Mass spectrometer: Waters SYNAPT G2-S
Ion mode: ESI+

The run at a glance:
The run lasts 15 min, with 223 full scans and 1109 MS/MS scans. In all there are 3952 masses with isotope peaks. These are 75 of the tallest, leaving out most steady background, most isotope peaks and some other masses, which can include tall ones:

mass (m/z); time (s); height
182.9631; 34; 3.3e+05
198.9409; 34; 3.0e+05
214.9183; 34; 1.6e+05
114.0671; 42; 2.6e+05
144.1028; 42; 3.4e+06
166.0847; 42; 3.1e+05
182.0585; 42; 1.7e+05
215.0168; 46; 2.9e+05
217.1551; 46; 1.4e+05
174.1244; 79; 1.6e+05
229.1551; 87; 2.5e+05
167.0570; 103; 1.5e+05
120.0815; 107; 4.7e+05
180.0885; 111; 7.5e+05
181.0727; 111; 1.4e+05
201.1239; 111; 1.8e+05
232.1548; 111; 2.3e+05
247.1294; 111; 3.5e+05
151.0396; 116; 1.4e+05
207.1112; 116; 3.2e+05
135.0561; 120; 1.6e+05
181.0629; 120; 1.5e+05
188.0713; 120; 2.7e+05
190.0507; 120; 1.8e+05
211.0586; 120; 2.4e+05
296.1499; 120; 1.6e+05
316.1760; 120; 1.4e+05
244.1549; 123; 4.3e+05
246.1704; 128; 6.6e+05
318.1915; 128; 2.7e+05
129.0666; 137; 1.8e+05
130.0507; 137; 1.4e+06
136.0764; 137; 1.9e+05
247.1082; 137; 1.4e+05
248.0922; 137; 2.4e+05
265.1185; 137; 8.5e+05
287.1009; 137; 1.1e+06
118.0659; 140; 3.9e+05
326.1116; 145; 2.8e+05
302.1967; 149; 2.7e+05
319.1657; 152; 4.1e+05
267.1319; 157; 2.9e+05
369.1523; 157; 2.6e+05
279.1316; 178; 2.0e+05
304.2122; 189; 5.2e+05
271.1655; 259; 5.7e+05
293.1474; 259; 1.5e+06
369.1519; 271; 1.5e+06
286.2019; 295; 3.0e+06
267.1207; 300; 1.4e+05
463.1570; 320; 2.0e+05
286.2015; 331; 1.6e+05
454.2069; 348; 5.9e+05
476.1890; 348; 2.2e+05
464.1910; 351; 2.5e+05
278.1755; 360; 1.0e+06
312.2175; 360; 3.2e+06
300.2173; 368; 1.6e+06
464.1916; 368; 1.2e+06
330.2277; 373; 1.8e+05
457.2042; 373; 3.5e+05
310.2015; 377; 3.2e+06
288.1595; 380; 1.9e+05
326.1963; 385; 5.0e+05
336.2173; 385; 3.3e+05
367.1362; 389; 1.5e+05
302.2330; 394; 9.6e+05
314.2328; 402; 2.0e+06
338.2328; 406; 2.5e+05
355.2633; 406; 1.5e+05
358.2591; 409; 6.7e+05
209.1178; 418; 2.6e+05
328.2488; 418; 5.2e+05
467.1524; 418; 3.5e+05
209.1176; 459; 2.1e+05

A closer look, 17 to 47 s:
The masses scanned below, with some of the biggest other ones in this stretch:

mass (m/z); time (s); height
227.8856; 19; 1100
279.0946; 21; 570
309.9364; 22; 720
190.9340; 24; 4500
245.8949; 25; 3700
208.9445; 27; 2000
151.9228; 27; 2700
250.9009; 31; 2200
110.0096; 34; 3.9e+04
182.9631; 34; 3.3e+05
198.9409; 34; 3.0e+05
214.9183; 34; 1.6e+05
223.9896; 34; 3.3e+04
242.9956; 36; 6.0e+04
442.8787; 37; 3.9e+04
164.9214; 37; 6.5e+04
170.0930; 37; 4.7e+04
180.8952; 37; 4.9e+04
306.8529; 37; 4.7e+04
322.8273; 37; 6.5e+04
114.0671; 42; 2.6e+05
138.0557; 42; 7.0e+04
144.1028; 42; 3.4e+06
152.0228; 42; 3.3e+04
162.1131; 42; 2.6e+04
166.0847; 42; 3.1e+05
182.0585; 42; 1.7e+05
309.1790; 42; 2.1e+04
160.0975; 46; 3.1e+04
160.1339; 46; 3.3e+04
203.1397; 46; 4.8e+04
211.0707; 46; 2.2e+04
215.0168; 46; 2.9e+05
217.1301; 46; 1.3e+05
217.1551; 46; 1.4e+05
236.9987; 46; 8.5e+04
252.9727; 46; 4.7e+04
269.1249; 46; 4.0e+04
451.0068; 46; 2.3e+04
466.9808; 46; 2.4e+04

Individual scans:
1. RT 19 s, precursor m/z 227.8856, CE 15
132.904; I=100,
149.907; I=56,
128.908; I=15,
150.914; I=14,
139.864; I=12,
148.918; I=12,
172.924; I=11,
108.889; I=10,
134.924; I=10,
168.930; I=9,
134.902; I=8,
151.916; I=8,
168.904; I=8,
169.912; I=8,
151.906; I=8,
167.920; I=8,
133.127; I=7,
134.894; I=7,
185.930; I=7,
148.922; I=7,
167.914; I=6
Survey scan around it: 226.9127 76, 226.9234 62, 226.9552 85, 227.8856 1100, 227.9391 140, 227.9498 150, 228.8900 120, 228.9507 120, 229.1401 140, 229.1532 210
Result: Reads as inorganic or metal-containing ion. A better scan would help confirm this. (p = 0.78)

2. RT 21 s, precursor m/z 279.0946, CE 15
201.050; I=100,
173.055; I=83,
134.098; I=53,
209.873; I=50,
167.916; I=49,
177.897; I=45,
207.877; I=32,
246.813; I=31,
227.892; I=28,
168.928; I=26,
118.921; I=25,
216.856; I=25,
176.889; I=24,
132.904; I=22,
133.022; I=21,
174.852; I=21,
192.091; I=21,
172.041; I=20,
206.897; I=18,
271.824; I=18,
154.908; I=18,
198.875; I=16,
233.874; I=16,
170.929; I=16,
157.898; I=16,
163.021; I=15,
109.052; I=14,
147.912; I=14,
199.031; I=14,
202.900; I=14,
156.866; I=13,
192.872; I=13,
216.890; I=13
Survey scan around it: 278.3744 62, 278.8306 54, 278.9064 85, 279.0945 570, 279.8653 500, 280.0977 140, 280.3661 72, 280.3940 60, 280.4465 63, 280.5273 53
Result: Best ion formula, uncertain: C18H16OP+. Much of the strong signal is not assigned to this ion. The spectrum may be mixed.

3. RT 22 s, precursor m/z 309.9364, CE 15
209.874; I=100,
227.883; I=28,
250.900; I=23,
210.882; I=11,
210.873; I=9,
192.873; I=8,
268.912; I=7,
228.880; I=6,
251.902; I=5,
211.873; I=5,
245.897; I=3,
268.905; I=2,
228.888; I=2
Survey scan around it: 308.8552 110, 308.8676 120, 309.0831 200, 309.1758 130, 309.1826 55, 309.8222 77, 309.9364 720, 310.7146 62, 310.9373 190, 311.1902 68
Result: Reads as inorganic or metal-containing ion. (p = 0.80)

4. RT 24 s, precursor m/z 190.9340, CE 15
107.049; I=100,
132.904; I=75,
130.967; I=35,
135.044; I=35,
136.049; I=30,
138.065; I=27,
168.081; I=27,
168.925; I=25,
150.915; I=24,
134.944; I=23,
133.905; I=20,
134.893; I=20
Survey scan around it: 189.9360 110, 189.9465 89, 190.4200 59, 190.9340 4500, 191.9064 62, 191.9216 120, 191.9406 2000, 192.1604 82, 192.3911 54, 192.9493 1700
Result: Reads as inorganic or metal-containing ion. A better scan would help confirm this. (p = 0.78)

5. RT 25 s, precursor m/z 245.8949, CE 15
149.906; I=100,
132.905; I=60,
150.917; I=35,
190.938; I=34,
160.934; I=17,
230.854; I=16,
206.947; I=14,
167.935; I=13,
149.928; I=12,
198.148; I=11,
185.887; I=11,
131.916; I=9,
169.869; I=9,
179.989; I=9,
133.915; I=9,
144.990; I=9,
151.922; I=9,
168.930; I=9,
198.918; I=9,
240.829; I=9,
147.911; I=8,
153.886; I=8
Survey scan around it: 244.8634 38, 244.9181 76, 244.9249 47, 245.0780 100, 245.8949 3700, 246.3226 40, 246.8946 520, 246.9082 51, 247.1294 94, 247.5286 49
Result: Reads as inorganic or metal-containing ion. A better scan would help confirm this. (p = 0.78)

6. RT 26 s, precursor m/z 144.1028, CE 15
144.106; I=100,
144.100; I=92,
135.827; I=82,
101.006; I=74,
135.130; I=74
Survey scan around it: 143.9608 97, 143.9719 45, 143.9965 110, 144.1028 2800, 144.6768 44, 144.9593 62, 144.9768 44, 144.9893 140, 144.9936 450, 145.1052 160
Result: Best ion formula, uncertain: C7H14NO2+. A better scan would help confirm this.

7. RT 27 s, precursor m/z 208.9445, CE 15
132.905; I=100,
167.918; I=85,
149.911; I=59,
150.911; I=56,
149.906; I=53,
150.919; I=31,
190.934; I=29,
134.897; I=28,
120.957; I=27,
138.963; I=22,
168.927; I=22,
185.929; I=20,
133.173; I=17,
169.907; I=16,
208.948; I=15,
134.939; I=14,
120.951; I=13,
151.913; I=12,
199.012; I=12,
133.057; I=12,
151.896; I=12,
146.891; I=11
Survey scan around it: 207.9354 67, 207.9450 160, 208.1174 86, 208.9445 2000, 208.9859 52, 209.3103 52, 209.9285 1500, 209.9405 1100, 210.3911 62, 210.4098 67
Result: Reads as inorganic or metal-containing ion. (p = 0.80)

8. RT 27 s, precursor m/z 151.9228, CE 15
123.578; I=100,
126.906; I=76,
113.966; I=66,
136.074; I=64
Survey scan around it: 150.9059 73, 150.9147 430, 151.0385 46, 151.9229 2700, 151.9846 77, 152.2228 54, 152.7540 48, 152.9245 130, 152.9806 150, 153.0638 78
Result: Reads as inorganic or metal-containing ion. A better scan would help confirm this. (p = 0.78)

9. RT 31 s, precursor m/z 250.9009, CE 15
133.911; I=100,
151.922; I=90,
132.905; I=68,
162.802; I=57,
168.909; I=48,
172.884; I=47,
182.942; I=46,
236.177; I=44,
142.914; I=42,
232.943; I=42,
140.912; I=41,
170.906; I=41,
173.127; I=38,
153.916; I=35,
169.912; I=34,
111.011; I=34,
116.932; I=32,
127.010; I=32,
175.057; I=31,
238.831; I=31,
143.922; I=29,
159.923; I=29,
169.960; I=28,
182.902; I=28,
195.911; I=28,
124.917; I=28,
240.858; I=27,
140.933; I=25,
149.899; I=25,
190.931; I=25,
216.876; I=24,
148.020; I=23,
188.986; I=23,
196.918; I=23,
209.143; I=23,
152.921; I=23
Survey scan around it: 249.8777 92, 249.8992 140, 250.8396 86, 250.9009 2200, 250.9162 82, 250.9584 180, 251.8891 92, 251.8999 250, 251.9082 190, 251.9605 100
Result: Reads as inorganic or metal-containing ion. A better scan would help confirm this. (p = 0.78)

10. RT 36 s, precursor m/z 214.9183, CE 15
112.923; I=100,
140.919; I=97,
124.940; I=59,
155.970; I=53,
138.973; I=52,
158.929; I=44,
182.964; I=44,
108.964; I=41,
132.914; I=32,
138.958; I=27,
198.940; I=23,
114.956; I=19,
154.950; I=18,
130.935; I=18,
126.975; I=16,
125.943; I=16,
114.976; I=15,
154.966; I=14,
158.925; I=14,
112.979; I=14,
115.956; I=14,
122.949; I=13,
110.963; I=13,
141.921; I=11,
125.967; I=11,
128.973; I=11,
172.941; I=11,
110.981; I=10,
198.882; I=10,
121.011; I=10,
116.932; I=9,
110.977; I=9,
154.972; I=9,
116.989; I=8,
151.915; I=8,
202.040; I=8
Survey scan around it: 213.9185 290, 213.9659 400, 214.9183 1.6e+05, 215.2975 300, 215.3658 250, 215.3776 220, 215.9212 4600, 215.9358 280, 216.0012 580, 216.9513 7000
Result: Reads as inorganic or metal-containing ion. (p = 0.80)

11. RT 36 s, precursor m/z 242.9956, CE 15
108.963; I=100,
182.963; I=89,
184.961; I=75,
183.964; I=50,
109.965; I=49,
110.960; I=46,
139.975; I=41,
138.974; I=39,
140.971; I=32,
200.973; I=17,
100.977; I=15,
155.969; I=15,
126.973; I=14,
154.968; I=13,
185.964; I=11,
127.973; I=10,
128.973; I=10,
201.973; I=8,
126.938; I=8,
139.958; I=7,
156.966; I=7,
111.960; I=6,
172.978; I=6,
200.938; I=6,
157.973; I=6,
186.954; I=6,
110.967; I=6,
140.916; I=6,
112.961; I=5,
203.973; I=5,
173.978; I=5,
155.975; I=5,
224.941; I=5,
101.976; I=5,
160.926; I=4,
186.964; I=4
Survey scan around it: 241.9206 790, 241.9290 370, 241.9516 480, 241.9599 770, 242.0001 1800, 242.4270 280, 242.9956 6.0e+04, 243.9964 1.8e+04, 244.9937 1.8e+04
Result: Reads as inorganic or metal-containing ion. (p = 0.80)

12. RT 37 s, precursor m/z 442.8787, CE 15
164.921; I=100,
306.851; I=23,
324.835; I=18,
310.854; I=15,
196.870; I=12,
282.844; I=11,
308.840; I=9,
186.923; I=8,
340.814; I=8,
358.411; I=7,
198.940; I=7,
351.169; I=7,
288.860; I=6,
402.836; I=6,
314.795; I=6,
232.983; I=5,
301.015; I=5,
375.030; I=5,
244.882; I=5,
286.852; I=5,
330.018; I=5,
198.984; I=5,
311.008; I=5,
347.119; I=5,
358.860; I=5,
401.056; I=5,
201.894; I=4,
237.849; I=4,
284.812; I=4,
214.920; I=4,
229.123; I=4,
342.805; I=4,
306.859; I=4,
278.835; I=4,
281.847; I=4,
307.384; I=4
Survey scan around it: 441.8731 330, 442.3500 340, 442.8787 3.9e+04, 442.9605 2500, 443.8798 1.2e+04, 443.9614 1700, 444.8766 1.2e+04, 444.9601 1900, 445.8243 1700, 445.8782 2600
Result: Reads as inorganic or metal-containing ion. A better scan would help confirm this. (p = 0.78)

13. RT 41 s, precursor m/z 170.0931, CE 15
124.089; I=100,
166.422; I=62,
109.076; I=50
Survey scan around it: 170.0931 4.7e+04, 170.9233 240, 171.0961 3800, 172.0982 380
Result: Composition C7H12N3O2+; not identified further. A better scan would help confirm this.

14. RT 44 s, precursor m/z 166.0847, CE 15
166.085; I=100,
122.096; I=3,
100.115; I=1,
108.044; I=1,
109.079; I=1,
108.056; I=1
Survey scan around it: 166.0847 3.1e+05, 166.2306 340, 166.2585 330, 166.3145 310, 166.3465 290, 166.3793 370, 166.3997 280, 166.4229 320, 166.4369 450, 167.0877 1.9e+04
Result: This mass peaks at the same time as that of scan 6, and together they fit one molecule, C7H13NO2, as [M+H]+ there and [M+Na]+ here. That would make the ion C7H13NNaO2+.

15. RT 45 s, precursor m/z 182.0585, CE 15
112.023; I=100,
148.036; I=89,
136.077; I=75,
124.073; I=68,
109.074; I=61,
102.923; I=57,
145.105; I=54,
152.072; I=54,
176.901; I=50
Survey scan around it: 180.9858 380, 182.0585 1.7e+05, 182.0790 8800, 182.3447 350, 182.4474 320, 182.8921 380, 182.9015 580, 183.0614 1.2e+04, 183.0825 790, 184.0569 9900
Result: This mass peaks at the same time as that of scan 6, and together they fit one molecule, C7H13NO2, as [M+H]+ there and [M+K]+ here. That would make the ion C7H13KNO2+.

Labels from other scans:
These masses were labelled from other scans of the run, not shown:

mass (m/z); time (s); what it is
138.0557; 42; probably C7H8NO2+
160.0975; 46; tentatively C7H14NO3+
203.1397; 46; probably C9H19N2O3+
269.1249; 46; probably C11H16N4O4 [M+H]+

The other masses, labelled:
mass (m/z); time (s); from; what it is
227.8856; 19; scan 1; probably an inorganic or metal-containing ion
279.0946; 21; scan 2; tentatively C18H16OP+ (the spectrum may be mixed)
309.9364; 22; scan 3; probably an inorganic or metal-containing ion
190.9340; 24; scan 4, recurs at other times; probably an inorganic or metal-containing ion (perhaps background, or a peak's tail)
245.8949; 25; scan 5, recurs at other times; probably an inorganic or metal-containing ion (perhaps background, or a peak's tail)
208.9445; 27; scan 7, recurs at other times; probably an inorganic or metal-containing ion (perhaps background, or a peak's tail)
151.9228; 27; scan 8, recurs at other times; probably an inorganic or metal-containing ion (perhaps background, or a peak's tail)
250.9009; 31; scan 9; probably an inorganic or metal-containing ion
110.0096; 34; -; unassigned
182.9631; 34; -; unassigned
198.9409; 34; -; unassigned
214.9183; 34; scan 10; probably an inorganic or metal-containing ion
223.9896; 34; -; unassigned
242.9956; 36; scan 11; probably an inorganic or metal-containing ion
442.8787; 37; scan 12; probably an inorganic or metal-containing ion
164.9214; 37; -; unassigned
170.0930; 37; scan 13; probably C7H12N3O2+
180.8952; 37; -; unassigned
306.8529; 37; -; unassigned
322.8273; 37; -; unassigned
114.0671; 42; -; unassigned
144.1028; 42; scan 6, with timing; probably [M+H]+ of the molecule that gives 166.0847 (tentatively C7H13NO2)
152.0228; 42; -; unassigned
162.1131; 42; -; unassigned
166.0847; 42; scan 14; tentatively C7H13NNaO2+, which with 144.1028, 182.0585 and 309.1790 fits [M+Na]+ of C7H13NO2
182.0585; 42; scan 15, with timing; probably [M+K]+ of the molecule that gives 166.0847 (tentatively C7H13NO2)
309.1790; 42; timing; probably [2M+Na]+ of the molecule that gives 166.0847 (tentatively C7H13NO2)
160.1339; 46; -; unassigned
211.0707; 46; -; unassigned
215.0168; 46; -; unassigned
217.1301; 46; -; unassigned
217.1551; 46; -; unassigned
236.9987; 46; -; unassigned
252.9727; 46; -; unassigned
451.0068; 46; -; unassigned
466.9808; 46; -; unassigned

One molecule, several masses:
- At 42 s, 4 masses probably come from one molecule, C7H13NO2: 166.0847 [M+Na]+, 144.1028 [M+H]+, 182.0585 [M+K]+ and 309.1790 [2M+Na]+.